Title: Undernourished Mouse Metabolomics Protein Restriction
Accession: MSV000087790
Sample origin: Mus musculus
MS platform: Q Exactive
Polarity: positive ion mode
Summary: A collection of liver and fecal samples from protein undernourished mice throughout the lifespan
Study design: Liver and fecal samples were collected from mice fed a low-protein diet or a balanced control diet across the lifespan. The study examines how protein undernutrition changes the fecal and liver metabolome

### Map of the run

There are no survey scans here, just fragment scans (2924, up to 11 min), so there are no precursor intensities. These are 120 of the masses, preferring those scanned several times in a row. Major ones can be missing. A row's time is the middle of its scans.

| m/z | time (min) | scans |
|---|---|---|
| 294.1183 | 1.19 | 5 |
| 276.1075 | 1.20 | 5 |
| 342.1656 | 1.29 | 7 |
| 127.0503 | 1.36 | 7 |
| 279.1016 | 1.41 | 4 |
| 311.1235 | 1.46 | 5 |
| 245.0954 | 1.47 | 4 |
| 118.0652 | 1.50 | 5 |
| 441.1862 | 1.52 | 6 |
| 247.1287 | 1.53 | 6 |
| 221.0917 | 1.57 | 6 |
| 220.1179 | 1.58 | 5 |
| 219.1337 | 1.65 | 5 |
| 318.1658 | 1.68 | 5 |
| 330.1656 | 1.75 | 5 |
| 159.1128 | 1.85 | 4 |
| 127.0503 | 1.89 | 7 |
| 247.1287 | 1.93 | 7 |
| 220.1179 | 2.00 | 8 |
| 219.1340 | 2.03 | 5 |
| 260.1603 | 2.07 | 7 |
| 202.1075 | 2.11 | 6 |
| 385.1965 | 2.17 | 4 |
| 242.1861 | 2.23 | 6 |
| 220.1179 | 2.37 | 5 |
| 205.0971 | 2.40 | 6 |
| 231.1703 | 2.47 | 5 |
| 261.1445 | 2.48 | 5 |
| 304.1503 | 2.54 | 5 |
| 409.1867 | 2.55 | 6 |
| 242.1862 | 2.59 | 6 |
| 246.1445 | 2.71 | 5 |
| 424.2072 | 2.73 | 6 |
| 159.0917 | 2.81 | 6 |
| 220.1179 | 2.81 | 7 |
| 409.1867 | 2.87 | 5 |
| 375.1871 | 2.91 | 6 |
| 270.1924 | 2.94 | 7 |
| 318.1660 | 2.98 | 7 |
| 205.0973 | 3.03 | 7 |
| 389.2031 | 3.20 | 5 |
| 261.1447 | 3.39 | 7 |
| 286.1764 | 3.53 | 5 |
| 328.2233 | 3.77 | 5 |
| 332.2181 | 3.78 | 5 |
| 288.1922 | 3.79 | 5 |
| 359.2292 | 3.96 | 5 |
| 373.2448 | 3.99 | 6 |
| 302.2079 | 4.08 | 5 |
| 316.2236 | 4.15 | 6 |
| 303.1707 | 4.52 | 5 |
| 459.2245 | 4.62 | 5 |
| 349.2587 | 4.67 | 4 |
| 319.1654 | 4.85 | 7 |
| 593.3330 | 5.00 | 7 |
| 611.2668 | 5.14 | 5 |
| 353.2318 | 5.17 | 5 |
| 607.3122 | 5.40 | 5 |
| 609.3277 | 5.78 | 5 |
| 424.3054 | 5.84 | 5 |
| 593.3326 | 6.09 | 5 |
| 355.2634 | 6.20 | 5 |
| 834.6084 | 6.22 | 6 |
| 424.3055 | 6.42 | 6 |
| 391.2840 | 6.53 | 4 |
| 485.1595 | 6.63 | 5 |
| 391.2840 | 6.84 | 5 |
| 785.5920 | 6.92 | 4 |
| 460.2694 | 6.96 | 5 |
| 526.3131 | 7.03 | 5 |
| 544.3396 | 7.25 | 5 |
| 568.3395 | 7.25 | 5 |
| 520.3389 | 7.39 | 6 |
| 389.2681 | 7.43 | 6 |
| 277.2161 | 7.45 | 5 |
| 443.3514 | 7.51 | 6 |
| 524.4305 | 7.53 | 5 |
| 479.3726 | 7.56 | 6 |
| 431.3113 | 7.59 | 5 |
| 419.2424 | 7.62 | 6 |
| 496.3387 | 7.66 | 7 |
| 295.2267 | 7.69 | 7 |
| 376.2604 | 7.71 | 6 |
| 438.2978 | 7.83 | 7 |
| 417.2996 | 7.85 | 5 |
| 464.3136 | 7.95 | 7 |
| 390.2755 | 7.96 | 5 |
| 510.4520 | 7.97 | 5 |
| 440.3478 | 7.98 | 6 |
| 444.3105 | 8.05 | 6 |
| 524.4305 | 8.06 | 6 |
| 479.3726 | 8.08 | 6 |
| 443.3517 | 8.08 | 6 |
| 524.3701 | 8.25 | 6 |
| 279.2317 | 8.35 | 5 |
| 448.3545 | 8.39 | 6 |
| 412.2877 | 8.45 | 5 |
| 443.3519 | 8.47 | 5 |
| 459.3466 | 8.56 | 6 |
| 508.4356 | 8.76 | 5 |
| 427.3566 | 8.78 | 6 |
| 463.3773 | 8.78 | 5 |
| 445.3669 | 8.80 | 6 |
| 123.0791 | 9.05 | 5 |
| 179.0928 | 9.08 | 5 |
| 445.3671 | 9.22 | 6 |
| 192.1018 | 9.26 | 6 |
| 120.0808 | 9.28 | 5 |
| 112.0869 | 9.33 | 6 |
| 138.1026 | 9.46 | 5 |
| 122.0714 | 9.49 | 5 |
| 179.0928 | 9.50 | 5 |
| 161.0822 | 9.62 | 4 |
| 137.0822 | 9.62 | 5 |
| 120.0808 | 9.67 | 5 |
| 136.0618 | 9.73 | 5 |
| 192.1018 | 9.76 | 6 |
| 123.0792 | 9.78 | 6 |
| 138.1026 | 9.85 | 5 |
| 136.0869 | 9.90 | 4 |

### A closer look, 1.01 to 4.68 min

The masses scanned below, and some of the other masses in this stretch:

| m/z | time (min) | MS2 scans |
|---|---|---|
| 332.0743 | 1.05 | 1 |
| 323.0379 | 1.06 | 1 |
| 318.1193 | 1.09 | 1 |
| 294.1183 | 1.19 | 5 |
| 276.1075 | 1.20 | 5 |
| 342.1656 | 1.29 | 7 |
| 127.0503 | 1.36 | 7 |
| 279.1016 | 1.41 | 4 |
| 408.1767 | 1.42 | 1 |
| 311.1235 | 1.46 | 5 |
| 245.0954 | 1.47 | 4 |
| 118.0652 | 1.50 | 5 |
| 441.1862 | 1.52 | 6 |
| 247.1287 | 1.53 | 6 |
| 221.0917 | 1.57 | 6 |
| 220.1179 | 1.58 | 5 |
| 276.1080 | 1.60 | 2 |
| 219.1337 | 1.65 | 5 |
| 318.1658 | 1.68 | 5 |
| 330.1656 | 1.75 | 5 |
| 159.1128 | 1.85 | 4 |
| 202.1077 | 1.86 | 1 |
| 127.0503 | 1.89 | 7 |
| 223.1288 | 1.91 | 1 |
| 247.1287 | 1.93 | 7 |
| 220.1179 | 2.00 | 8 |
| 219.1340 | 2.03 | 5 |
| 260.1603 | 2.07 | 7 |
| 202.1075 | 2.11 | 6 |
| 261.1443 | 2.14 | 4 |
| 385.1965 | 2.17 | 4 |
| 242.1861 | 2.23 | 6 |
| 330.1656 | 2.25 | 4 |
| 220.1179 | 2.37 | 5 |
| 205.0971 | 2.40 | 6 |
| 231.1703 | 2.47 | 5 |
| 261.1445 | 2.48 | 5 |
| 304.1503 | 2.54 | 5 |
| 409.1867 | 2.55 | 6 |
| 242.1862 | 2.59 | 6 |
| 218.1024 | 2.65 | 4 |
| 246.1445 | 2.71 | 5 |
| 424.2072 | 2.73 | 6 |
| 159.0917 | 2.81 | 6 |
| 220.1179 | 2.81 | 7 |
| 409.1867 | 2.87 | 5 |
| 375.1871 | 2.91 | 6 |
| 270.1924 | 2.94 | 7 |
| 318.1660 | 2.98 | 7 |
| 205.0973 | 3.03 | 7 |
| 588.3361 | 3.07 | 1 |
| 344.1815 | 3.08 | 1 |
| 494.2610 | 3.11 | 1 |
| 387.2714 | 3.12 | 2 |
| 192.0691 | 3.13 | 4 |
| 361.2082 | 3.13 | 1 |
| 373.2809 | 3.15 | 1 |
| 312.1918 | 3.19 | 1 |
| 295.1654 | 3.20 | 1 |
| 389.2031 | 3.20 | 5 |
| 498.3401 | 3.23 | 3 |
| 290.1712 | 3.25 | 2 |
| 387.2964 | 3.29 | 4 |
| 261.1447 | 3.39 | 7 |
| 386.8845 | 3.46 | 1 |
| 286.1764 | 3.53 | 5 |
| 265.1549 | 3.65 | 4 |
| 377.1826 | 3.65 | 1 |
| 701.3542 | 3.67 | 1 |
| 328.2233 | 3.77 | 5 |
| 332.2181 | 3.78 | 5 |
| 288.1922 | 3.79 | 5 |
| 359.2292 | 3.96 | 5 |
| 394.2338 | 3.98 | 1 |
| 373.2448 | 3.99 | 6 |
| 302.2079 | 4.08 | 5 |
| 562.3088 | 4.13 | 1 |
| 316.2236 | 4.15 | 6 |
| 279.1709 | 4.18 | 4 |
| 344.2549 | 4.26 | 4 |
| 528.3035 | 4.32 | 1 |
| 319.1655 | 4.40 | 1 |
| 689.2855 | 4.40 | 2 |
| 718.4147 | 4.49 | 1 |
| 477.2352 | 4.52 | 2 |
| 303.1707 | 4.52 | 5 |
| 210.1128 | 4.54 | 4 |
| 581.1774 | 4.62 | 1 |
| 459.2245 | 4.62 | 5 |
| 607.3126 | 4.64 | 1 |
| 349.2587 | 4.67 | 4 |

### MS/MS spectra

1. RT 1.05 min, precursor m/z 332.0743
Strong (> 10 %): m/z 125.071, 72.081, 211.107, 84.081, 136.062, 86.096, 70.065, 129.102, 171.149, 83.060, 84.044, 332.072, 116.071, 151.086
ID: Ion formula probably C11H19KNO8+. Another ion of the same compound would help confirm this.

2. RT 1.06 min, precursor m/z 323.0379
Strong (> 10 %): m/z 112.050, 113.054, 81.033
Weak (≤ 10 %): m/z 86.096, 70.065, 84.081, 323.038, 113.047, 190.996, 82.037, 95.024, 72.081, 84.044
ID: Small ions: 112.050 C4H6N3O+, 86.096 C5H12N+, 81.033 C5H5O+, 70.065 C4H8N+. Ranked ion formulas (unconfirmed): C8H12N4O8P+, score 0.14.

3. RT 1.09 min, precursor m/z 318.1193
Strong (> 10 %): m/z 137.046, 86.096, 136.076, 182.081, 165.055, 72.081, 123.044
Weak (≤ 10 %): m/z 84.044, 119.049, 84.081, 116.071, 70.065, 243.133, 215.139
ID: Small ions: 137.046 C5H5N4O+, 136.076 C8H10NO+, 123.044 C7H7O2+, 116.071 C5H10NO2+, 86.096 C5H12N+, 84.081 C5H10N+, 84.044 C4H6NO+, 72.081 C4H10N+, 70.065 C4H8N+. Ranked ion formulas (unconfirmed): C14H16N5O4+, score 0.44; C14H24NO3S2+, score 0.31.

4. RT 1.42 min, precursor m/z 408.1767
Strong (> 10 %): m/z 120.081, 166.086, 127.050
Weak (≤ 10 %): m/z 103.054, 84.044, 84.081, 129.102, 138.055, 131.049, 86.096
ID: Likely formula C19H25N3O7 ([M+H]+, ion C19H26N3O7+).
Annotated peaks: m/z 103.054 C8H7+ | m/z 120.081 C8H10N+ | m/z 127.050 C5H7N2O2+ | m/z 166.086 C9H12NO2+

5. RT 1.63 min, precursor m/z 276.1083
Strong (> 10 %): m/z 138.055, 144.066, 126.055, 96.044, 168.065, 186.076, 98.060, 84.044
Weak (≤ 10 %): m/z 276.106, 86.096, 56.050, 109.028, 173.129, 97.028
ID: [M+H-H2O]+ of C11H19NO8, probably N-Acetylmuramic Acid, CC(=O)NC1C(O)OC(CO)C(O)C1OC(C)C(=O)O. Likely class: Organooxygen compounds.
Annotated peaks: m/z 56.050 C3H6N+ | m/z 84.044 C4H6NO+ loss of C7H12O6 | m/z 86.096 C5H12N+ loss of C6H6O7 | m/z 96.044 C5H6NO+ loss of C6H12O6 | m/z 97.028 C5H5O2+ loss of C6H13NO5 | m/z 98.060 C5H8NO+ loss of C6H10O6 | m/z 109.028 C6H5O2+ loss of C5H13NO5 | m/z 126.055 C6H8NO2+ loss of C5H10O5 | m/z 138.055 C7H8NO2+ loss of C4H10O5 | m/z 144.066 C6H10NO3+ loss of C5H8O4 | m/z 168.065 C8H10NO3+ loss of C3H8O4 | m/z 186.076 C8H12NO4+ loss of C3H6O3 | m/z 276.106 C11H18NO7+ precursor
Candidates, with the chance of each: N-Acetylmuramic Acid, CC(=O)NC1C(O)OC(CO)C(O)C1OC(C)C(=O)O as [M+H-H2O]+ 0.76 | CC(O)=NC1C2OCC(O2)C(O)C1OC(C)C(=O)O as [M+H]+ 0.13 | none of these 0.11

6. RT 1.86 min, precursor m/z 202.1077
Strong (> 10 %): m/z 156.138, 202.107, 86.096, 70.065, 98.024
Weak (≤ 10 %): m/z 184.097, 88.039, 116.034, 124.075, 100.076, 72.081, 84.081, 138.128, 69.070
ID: [M+H-H2O]+ of C9H17NO5, probably pantothenic acid, CC(C)(CO)C(O)C(=O)NCCC(=O)O. Much of the strong signal is not assigned to this ion.

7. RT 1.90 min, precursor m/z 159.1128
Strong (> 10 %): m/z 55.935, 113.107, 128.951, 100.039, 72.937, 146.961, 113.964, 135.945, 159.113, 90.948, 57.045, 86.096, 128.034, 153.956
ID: Ion formula probably C7H15N2O2+. Much of the strong signal is not assigned to this ion.

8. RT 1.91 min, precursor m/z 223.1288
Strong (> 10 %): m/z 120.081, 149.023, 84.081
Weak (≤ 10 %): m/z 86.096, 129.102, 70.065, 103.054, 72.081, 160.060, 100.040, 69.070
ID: Ranked ion formulas (unconfirmed): C8H19N2O5+, score 0.78. Assuming C8H19N2O5+: assigned product ions: 129.102 C6H13N2O+, 86.096 C5H12N+, 84.081 C5H10N+, 70.065 C4H8N+.

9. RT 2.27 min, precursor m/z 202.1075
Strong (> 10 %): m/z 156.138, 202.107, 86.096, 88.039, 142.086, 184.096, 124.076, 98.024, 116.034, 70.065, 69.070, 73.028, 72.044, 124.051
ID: [M+H-H2O]+ of C9H17NO5, probably pantothenic acid, CC(C)(CO)C(O)C(=O)NCCC(=O)O. Likely class: Organooxygen compounds.
Annotated peaks: m/z 69.070 C5H9+ loss of C4H7NO4 | m/z 70.065 C4H8N+ loss of C5H8O4 | m/z 72.044 C3H6NO+ loss of C6H10O3 | m/z 73.028 C3H5O2+ loss of C6H11NO2 | m/z 86.096 C5H12N+ loss of C4H4O4 | m/z 88.039 C3H6NO2+ loss of C6H10O2 | m/z 98.024 C4H4NO2+ loss of C5H12O2 | m/z 116.034 C4H6NO3+ from *C(=O)NCCC(=O)O | m/z 124.076 C7H10NO+ loss of C2H6O3 | m/z 142.086 C7H12NO2+ loss of C2H4O2 | m/z 184.096 C9H14NO3+ loss of H2O | m/z 202.107 C9H16NO4+ precursor
Candidates for C9H17NO5 [M+H-H2O]+, with the chance of each: pantothenic acid, CC(C)(CO)C(O)C(=O)NCCC(=O)O 0.82 | none of these 0.18

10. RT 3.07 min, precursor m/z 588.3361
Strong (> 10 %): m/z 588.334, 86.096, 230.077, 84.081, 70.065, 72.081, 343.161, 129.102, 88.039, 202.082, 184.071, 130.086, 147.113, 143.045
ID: Likely formula C25H45N7O9 ([M+H]+, ion C25H46N7O9+). Likely class: Carboxylic acids and derivatives.
Annotated peaks: m/z 70.065 C4H8N+ | m/z 72.081 C4H10N+ | m/z 84.081 C5H10N+ | m/z 86.096 C5H12N+ | m/z 88.039 C3H6NO2+ | m/z 129.102 C6H13N2O+ | m/z 130.086 C6H12NO2+ | m/z 143.045 C5H7N2O3+ | m/z 147.113 C6H15N2O2+ | m/z 184.071 C7H10N3O3+ | m/z 202.082 C7H12N3O4+ | m/z 230.077 C8H12N3O5+ | m/z 343.161 C14H23N4O6+ | m/z 588.334 C25H46N7O9+ precursor

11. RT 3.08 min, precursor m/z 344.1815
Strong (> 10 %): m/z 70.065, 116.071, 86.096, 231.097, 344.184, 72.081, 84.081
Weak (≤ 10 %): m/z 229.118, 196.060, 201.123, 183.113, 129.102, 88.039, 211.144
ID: Likely formula C15H25N3O6 ([M+H]+, ion C15H26N3O6+). Likely class: Polypeptides.
Annotated peaks: m/z 70.065 C4H8N+ | m/z 72.081 C4H10N+ | m/z 84.081 C5H10N+ | m/z 86.096 C5H12N+ | m/z 88.039 C3H6NO2+ | m/z 116.071 C5H10NO2+ | m/z 129.102 C6H13N2O+ | m/z 183.113 C9H15N2O2+ loss of C6H11NO4 | m/z 196.060 C9H10NO4+ loss of C6H16N2O2 | m/z 201.123 C9H17N2O3+ loss of C6H9NO3 | m/z 211.144 C11H19N2O2+ loss of C4H7NO4 | m/z 229.118 C10H17N2O4+ loss of C5H9NO2 | m/z 231.097 C9H15N2O5+ loss of C6H11NO | m/z 344.184 C15H26N3O6+ precursor
Candidates for C15H25N3O6 [M+H]+, with the chance of each: Ile-Asp-Pro, CCC(C)C(N)C(=O)NC(CC(=O)O)C(=O)N1CCCC1C(=O)O 0.49 | Leu-Asp-Pro, CC(C)CC(N)C(=O)NC(CC(=O)O)C(=O)N1CCCC1C(=O)O 0.11 | none of these 0.40

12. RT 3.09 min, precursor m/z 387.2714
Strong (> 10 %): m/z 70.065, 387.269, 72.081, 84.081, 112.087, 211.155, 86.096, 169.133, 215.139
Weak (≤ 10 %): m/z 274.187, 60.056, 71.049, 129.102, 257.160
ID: Likely formula C17H34N6O4 ([M+H]+, ion C17H35N6O4+). Likely class: Polypeptides.
Annotated peaks: m/z 70.065 C4H8N+ | m/z 71.049 C4H7O+ | m/z 72.081 C4H10N+ | m/z 84.081 C5H10N+ | m/z 86.096 C5H12N+ | m/z 112.087 C5H10N3+ | m/z 129.102 C6H13N2O+ | m/z 169.133 C9H17N2O+ | m/z 211.155 C10H19N4O+ loss of C7H16N2O3 | m/z 215.139 C10H19N2O3+ loss of C7H16N4O | m/z 257.160 C11H21N4O3+ loss of C6H14N2O | m/z 274.187 C11H24N5O3+ loss of C6H11NO | m/z 387.269 C17H35N6O4+ precursor

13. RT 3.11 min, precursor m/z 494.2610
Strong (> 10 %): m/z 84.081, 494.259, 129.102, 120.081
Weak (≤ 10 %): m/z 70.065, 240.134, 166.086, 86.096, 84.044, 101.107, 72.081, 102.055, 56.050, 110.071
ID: The ion is C23H36N5O7+. Likely class: Carboxylic acids and derivatives.
Annotated peaks: m/z 70.065 C4H8N+ | m/z 72.081 C4H10N+ | m/z 84.044 C4H6NO+ | m/z 84.081 C5H10N+ | m/z 86.096 C5H12N+ | m/z 101.107 C5H13N2+ | m/z 102.055 C4H8NO2+ | m/z 120.081 C8H10N+ | m/z 129.102 C6H13N2O+ | m/z 166.086 C9H12NO2+ | m/z 240.134 C11H18N3O3+ | m/z 494.259 C23H36N5O7+ precursor

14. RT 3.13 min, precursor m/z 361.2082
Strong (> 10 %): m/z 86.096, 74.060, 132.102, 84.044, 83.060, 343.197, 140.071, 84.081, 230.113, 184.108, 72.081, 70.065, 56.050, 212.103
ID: [M+H]+ of C15H28N4O6; a weak lead is Gln-Thr-Leu, CC(C)CC(NC(=O)C(NC(=O)C(N)CCC(N)=O)C(C)O)C(=O)O or something close to it.
Annotated peaks: m/z 56.050 C3H6N+ | m/z 70.065 C4H8N+ | m/z 72.081 C4H10N+ | m/z 74.060 C3H8NO+ | m/z 83.060 C4H7N2+ | m/z 84.044 C4H6NO+ | m/z 84.081 C5H10N+ | m/z 86.096 C5H12N+ | m/z 132.102 C6H14NO2+ | m/z 140.071 C7H10NO2+ | m/z 184.108 C8H14N3O2+ loss of C7H15NO4 | m/z 212.103 C9H14N3O3+ loss of C6H15NO3 | m/z 230.113 C9H16N3O4+ loss of C6H13NO2 | m/z 343.197 C15H27N4O5+ loss of H2O
Candidates for C15H28N4O6 [M+H]+, with the chance of each: Gln-Thr-Leu, CC(C)CC(NC(=O)C(NC(=O)C(N)CCC(N)=O)C(C)O)C(=O)O 0.30 | Gln-Thr-Ile, CCC(C)C(NC(=O)C(NC(=O)C(N)CCC(N)=O)C(C)O)C(=O)O 0.11 | none of these 0.59

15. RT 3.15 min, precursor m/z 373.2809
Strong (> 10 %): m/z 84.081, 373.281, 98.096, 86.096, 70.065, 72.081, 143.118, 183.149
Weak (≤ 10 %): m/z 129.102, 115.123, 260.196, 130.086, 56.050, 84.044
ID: Likely formula C18H36N4O4 ([M+H]+, ion C18H37N4O4+).
Annotated peaks: m/z 56.050 C3H6N+ | m/z 70.065 C4H8N+ | m/z 72.081 C4H10N+ | m/z 84.044 C4H6NO+ | m/z 84.081 C5H10N+ | m/z 86.096 C5H12N+ | m/z 98.096 C6H12N+ | m/z 115.123 C6H15N2+ | m/z 129.102 C6H13N2O+ | m/z 130.086 C6H12NO2+ | m/z 143.118 C7H15N2O+ | m/z 183.149 C10H19N2O+ loss of C8H18N2O3 | m/z 260.196 C12H26N3O3+ loss of C6H11NO | m/z 373.281 C18H37N4O4+ precursor

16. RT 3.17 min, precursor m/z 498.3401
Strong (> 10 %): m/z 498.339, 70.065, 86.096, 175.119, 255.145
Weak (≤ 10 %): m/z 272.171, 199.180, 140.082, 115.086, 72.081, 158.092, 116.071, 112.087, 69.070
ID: The ion is C23H44N7O5+. Likely class: Polypeptides.
Annotated peaks: m/z 69.070 C5H9+ | m/z 70.065 C4H8N+ | m/z 72.081 C4H10N+ | m/z 86.096 C5H12N+ | m/z 112.087 C5H10N3+ | m/z 115.086 C5H11N2O+ | m/z 116.071 C5H10NO2+ | m/z 140.082 C6H10N3O+ | m/z 158.092 C6H12N3O2+ | m/z 175.119 C6H15N4O2+ | m/z 199.180 C11H23N2O+ | m/z 255.145 C11H19N4O3+ | m/z 272.171 C11H22N5O3+ | m/z 498.339 C23H44N7O5+ precursor

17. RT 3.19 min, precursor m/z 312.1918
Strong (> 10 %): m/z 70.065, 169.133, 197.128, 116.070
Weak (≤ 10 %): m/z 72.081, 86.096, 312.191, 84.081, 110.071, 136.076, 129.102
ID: Likely formula C15H25N3O4 ([M+H]+, ion C15H26N3O4+).
Annotated peaks: m/z 70.065 C4H8N+ | m/z 72.081 C4H10N+ | m/z 86.096 C5H12N+ | m/z 116.070 C5H10NO2+ loss of C10H16N2O2 | m/z 169.133 C9H17N2O+ loss of C6H9NO3 | m/z 197.128 C10H17N2O2+ loss of C5H9NO2 | m/z 312.191 C15H26N3O4+ precursor

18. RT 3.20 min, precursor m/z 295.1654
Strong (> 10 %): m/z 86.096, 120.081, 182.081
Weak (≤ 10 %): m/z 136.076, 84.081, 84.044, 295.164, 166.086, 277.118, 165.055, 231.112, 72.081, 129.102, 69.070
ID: [M+H]+ of C15H22N2O4; a weak lead is H-Leu-Tyr-OH, CC(C)CC(N)C(=O)NC(Cc1ccc(O)cc1)C(=O)O or something close to it. Likely class: Carboxylic acids and derivatives.
Annotated peaks: m/z 84.044 C4H6NO+ | m/z 84.081 C5H10N+ | m/z 86.096 C5H12N+ | m/z 120.081 C8H10N+ loss of C7H13NO4 | m/z 136.076 C8H10NO+ loss of C7H13NO3 | m/z 166.086 C9H12NO2+ loss of C6H11NO2 | m/z 182.081 C9H12NO3+ loss of C6H11NO | m/z 295.164 C15H23N2O4+ precursor

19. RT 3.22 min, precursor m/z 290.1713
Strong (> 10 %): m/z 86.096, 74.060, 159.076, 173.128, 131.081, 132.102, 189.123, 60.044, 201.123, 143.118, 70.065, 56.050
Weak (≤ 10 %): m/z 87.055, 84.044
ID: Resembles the [M+H]+ spectrum of Ser-Ile (CCC(C)C(NC(=O)C(N)CO)C(=O)O, m/z 219.1339); the precursor differs by +C3H5NO. That gives C12H23N3O5 ([M+H]+). The link is tentative.
Annotated peaks: m/z 56.050 C3H6N+ | m/z 60.044 C2H6NO+ | m/z 70.065 C4H8N+ | m/z 74.060 C3H8NO+ | m/z 84.044 C4H6NO+ | m/z 86.096 C5H12N+ | m/z 87.055 C3H7N2O+ | m/z 131.081 C5H11N2O2+ loss of C7H13NO3 | m/z 132.102 C6H14NO2+ loss of C6H10N2O3 | m/z 143.118 C7H15N2O+ loss of C5H9NO4 | m/z 159.076 C6H11N2O3+ loss of C6H13NO2 | m/z 173.128 C8H17N2O2+ loss of C4H7NO3 | m/z 189.123 C8H17N2O3+ loss of C4H7NO2 | m/z 201.123 C9H17N2O3+ loss of C3H7NO2

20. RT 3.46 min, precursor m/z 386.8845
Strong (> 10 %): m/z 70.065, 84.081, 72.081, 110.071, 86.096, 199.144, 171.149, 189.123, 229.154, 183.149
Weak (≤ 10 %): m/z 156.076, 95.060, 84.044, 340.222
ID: Small ions: 171.149 C9H19N2O+, 156.076 C6H10N3O2+, 110.071 C5H8N3+, 95.060 C5H7N2+, 86.096 C5H12N+, 84.081 C5H10N+, 84.044 C4H6NO+, 72.081 C4H10N+, 70.065 C4H8N+.

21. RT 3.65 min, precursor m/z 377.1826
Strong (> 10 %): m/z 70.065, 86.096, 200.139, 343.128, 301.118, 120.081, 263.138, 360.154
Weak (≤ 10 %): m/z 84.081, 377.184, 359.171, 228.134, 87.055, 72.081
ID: Ranked ion formulas (unconfirmed): C18H25N4O5+, score 0.54. If right, neutral C18H24N4O5, [M+H]+. Assuming C18H25N4O5+: fragment formulas: 360.154 C18H22N3O5+, 359.171 C18H23N4O4+, 301.118 C16H17N2O4+, 263.138 C14H19N2O3+, 228.134 C10H18N3O3+, 200.139 C9H18N3O2+, 120.081 C8H10N+, 87.055 C3H7N2O+, 86.096 C5H12N+, 84.081 C5H10N+, 72.081 C4H10N+, 70.065 C4H8N+.

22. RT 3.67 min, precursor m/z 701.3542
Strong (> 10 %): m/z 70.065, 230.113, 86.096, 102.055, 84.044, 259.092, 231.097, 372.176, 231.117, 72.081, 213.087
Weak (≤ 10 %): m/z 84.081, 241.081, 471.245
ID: Likely formula C30H49N7O12 ([M+H]+, ion C30H50N7O12+). Likely class: Carboxylic acids and derivatives. What was isolated is the M+1 isotope of that ion.

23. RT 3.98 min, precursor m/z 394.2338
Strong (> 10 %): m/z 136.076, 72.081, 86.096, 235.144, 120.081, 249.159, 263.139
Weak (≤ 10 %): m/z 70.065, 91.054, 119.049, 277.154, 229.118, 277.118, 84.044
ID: Likely formula C20H31N3O5 ([M+H]+, ion C20H32N3O5+).
Annotated peaks: m/z 70.065 C4H8N+ | m/z 72.081 C4H10N+ | m/z 86.096 C5H12N+ | m/z 91.054 C7H7+ | m/z 119.049 C8H7O+ | m/z 120.081 C8H10N+ | m/z 136.076 C8H10NO+ | m/z 229.118 C10H17N2O4+ loss of C10H15NO | m/z 235.144 C13H19N2O2+ loss of C7H13NO3 | m/z 249.159 C14H21N2O2+ loss of C6H11NO3 | m/z 263.139 C14H19N2O3+ loss of C6H13NO2 | m/z 277.118 C14H17N2O4+ loss of C6H15NO | m/z 277.154 C15H21N2O3+ loss of C5H11NO2
Candidates for C20H31N3O5 [M+H]+, with the chance of each: Tyr-Val-Leu, CC(C)CC(NC(=O)C(NC(=O)C(N)Cc1ccc(O)cc1)C(C)C)C(=O)O 0.07 | Val-Tyr-Ile, CCC(C)C(NC(=O)C(Cc1ccc(O)cc1)NC(=O)C(N)C(C)C)C(=O)O 0.03 | none of these 0.90

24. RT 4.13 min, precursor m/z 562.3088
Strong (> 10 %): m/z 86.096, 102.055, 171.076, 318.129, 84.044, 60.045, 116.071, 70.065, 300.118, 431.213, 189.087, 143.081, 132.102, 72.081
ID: Ion formula probably C24H44N5O10+.
Annotated peaks: m/z 60.045 C2H6NO+ | m/z 70.065 C4H8N+ | m/z 72.081 C4H10N+ | m/z 84.044 C4H6NO+ | m/z 86.096 C5H12N+ | m/z 102.055 C4H8NO2+ | m/z 116.071 C5H10NO2+ | m/z 132.102 C6H14NO2+ | m/z 143.081 C6H11N2O2+ | m/z 171.076 C7H11N2O3+ | m/z 189.087 C7H13N2O4+ | m/z 300.118 C12H18N3O6+ | m/z 318.129 C12H20N3O7+ | m/z 431.213 C18H31N4O8+ loss of C6H13NO2

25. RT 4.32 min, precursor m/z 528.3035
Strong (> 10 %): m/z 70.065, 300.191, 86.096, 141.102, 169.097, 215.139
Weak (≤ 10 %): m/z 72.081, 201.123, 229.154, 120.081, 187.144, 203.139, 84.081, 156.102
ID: Likely formula C24H41N5O8 ([M+H]+, ion C24H42N5O8+). Likely class: Polypeptides.
Annotated peaks: m/z 70.065 C4H8N+ | m/z 72.081 C4H10N+ | m/z 86.096 C5H12N+ | m/z 141.102 C7H13N2O+ | m/z 169.097 C8H13N2O2+ | m/z 201.123 C9H17N2O3+ | m/z 215.139 C10H19N2O3+ | m/z 229.154 C11H21N2O3+ | m/z 300.191 C14H26N3O4+

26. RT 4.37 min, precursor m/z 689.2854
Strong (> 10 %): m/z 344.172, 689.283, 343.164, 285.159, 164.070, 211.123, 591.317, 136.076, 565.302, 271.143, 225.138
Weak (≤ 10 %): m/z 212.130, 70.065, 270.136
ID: Ranked ion formulas (unconfirmed): C41H41N2O8+, score 0.57; C33H45N4O10S+, score 0.13. If right, neutral C41H40N2O8, [M+H]+. Assuming C41H41N2O8+: peaks explained: 343.164 C19H23N2O4+, 285.159 C17H21N2O2+, 271.143 C16H19N2O2+, 225.138 C15H17N2+, 211.123 C14H15N2+, 164.070 C9H10NO2+, 136.076 C8H10NO+, 70.065 C4H8N+.

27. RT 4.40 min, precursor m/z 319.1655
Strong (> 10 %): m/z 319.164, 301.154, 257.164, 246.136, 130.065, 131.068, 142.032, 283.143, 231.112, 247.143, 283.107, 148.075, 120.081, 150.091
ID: Likely formula C17H22N2O4 ([M+H]+, ion C17H23N2O4+).
Annotated peaks: m/z 120.081 C8H10N+ loss of C9H13NO4 | m/z 130.065 C9H8N+ loss of C8H15NO4 | m/z 148.075 C9H10NO+ loss of C8H13NO3 | m/z 150.091 C9H12NO+ loss of C8H11NO3 | m/z 231.112 C13H15N2O2+ loss of C4H8O2 | m/z 246.136 C14H18N2O2+• | m/z 257.164 C16H21N2O+ loss of CH2O3 | m/z 283.143 C17H19N2O2+ loss of 2 H2O | m/z 301.154 C17H21N2O3+ loss of H2O | m/z 319.164 C17H23N2O4+ precursor
Candidates for C17H22N2O4 [M+H]+, with the chance of each: CCc1c(Cc2[nH]c(C(=O)O)c(C)c2CC)[nH]c(C(=O)O)c1C 0.16 | CN1C(=O)COCC1C(O)c1ccc(NC(=O)C2CCC2)cc1 0.09 | CC(=O)Nc1ccc(C(O)C2COCC(=O)N2CC2CC2)cc1 0.05 | CCN1C(=O)COCC1C(O)c1ccc(NC(=O)C2CC2)cc1 0.05 | none of these 0.65

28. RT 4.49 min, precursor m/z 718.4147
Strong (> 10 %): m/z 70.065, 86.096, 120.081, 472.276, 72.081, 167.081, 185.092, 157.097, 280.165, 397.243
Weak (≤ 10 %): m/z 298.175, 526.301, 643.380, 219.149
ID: Likely formula C35H55N7O9 ([M+H]+, ion C35H56N7O9+).
Annotated peaks: m/z 70.065 C4H8N+ | m/z 72.081 C4H10N+ | m/z 86.096 C5H12N+ | m/z 120.081 C8H10N+ | m/z 157.097 C7H13N2O2+ | m/z 167.081 C8H11N2O2+ | m/z 185.092 C8H13N2O3+ | m/z 219.149 C13H19N2O+ | m/z 280.165 C14H22N3O3+ | m/z 472.276 C21H38N5O7+ | m/z 643.380 C33H51N6O7+ loss of C2H5NO2

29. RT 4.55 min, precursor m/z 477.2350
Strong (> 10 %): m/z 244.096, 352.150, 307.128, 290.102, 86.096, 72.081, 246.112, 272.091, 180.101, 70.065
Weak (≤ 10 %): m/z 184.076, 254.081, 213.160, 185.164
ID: Small ions: 86.096 C5H12N+, 72.081 C4H10N+, 70.065 C4H8N+.

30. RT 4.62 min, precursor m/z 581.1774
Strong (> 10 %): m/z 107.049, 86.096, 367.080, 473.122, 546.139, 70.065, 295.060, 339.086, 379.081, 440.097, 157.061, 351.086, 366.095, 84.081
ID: Neutral losses: H2O + NH3 to 546.139. Small ions: 157.061 C6H9N2O3+, 107.049 C7H7O+, 86.096 C5H12N+, 84.081 C5H10N+, 70.065 C4H8N+.

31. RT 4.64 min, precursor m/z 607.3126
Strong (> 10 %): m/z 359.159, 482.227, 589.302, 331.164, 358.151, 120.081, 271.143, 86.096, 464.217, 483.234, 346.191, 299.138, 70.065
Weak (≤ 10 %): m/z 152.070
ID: Likely formula C33H42N4O7 ([M+H]+, ion C33H43N4O7+). Likely class: Tetrapyrroles and derivatives.
Annotated peaks: m/z 70.065 C4H8N+ | m/z 86.096 C5H12N+ | m/z 120.081 C8H10N+ | m/z 152.070 C8H10NO2+ | m/z 271.143 C16H19N2O2+ | m/z 299.138 C17H19N2O3+ | m/z 331.164 C18H23N2O4+ | m/z 346.191 C22H24N3O+ | m/z 358.151 C19H22N2O5+• | m/z 359.159 C19H23N2O5+ | m/z 464.217 C26H30N3O5+ loss of C7H13NO2 | m/z 482.227 C26H32N3O6+ loss of C7H11NO | m/z 483.234 C26H33N3O6+• | m/z 589.302 C33H41N4O6+ loss of H2O

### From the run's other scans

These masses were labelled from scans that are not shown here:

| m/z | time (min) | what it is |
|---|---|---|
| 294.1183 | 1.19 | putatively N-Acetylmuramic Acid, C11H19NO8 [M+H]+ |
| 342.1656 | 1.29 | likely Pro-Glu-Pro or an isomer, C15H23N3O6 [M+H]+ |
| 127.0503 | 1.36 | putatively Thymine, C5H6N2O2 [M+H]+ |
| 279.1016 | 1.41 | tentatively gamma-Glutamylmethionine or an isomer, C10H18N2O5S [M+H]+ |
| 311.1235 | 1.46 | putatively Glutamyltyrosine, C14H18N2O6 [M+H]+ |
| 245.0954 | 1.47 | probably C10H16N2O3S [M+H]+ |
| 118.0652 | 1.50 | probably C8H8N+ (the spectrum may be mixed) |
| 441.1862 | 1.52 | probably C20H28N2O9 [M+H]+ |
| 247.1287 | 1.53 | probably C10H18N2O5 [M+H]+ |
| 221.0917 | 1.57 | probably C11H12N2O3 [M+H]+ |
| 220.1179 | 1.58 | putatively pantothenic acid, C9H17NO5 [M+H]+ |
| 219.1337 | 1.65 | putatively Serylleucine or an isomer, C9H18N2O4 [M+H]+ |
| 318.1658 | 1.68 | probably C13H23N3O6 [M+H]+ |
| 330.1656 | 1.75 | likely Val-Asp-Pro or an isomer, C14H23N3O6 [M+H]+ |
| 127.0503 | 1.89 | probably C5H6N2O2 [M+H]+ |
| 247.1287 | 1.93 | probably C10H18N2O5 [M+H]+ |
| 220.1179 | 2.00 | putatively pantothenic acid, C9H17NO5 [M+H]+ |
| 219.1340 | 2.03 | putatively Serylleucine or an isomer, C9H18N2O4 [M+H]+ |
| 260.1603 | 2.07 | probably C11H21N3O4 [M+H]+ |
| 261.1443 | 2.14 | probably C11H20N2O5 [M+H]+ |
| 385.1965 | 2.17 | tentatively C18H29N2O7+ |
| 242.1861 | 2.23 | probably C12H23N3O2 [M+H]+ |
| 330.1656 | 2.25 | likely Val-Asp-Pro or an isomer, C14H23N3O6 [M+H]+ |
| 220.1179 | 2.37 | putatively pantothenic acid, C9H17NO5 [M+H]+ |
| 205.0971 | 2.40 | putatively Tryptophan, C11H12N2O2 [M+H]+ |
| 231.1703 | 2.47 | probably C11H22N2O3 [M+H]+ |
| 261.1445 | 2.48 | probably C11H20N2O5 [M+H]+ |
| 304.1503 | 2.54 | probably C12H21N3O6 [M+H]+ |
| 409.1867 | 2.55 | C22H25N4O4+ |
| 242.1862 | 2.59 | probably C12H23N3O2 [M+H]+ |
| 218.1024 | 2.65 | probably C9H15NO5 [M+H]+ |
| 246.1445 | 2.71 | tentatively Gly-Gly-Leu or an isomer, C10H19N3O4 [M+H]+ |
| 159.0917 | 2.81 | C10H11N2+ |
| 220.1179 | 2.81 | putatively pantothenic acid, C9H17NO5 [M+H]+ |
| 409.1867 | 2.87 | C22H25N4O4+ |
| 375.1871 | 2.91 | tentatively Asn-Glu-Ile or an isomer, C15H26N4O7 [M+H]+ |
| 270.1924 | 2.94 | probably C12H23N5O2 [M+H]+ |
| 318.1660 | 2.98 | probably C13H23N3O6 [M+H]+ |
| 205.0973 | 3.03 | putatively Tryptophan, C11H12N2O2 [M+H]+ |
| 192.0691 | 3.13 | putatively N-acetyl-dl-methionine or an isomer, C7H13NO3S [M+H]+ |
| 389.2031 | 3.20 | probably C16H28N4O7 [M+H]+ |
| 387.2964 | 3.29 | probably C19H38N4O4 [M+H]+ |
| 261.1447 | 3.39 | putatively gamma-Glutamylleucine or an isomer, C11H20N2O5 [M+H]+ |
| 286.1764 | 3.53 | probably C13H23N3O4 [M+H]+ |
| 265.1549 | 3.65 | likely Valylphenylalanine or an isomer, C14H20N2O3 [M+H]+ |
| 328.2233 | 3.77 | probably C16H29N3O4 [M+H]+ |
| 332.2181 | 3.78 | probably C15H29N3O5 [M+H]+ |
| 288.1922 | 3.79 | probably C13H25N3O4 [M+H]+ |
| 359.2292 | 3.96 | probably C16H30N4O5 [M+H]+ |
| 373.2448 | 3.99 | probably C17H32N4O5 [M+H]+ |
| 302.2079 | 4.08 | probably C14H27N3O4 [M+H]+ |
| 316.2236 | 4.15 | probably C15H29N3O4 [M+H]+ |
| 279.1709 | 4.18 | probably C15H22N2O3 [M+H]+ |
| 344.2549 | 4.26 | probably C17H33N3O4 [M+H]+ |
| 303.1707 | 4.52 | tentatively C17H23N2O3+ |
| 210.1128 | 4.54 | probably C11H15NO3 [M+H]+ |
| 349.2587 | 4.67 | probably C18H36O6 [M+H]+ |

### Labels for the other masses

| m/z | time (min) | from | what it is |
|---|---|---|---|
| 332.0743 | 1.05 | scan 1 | tentatively C11H19KNO8+ |
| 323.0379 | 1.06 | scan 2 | unknown |
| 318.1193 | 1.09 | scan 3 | unknown |
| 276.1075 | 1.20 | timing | probably [M+H-H2O]+ of the molecule that gives 294.1183 (putatively N-Acetylmuramic Acid) |
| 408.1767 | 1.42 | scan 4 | probably C19H25N3O7 [M+H]+ |
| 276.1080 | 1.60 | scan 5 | likely N-Acetylmuramic Acid, C11H19NO8 [M+H-H2O]+ |
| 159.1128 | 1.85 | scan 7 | tentatively C7H15N2O2+ (the spectrum may be mixed) |
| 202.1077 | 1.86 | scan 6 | likely pantothenic acid, C9H17NO5 [M+H-H2O]+ (the spectrum may be mixed) |
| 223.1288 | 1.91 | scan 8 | unknown |
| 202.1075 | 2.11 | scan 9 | likely pantothenic acid, C9H17NO5 [M+H-H2O]+ |
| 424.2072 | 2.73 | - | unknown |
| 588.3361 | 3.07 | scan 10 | probably C25H45N7O9 [M+H]+ |
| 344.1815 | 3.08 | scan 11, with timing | probably [M+H-NH3]+ of the molecule that gives 361.2082 (tentatively Gln-Thr-Leu or an isomer) |
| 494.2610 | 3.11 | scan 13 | C23H36N5O7+ |
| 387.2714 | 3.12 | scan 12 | probably C17H34N6O4 [M+H]+ |
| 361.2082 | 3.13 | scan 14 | tentatively Gln-Thr-Leu or an isomer, C15H28N4O6 [M+H]+ |
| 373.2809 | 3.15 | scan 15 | probably C18H36N4O4 [M+H]+ |
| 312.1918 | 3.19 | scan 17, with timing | probably [M+NH4]+ of the molecule that gives 295.1654 (tentatively H-Leu-Tyr-OH or an isomer) |
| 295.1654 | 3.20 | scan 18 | tentatively H-Leu-Tyr-OH or an isomer, C15H22N2O4 [M+H]+ |
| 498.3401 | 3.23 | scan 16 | C23H44N7O5+ |
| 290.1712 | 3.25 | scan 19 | probably C12H23N3O5 [M+H]+ |
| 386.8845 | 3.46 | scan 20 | unknown |
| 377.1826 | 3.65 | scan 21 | unknown |
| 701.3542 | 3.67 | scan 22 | perhaps an isotope peak of C30H50N7O12+ |
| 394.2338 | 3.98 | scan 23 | probably C20H31N3O5 [M+H]+ |
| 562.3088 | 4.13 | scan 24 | tentatively C24H44N5O10+ |
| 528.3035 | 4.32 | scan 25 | probably C24H41N5O8 [M+H]+ |
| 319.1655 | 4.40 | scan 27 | probably C17H22N2O4 [M+H]+ |
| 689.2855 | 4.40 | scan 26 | unknown |
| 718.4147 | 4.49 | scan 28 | probably C35H55N7O9 [M+H]+ |
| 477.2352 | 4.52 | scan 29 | unknown |
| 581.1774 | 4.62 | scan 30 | unknown |
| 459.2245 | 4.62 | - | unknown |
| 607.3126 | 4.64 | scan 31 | probably C33H42N4O7 [M+H]+ |

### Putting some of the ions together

- At 1.19 min, 2 masses probably come from one molecule, putatively N-Acetylmuramic Acid (C11H19NO8): 294.1183 [M+H]+ and 276.1075 [M+H-H2O]+.
- At 3.13 min, 2 masses probably come from one molecule, tentatively Gln-Thr-Leu or an isomer (C15H28N4O6): 361.2082 [M+H]+ and 344.1815 [M+H-NH3]+.
- At 3.20 min, 2 masses probably come from one molecule, tentatively H-Leu-Tyr-OH or an isomer (C15H22N2O4): 295.1654 [M+H]+ and 312.1918 [M+NH4]+.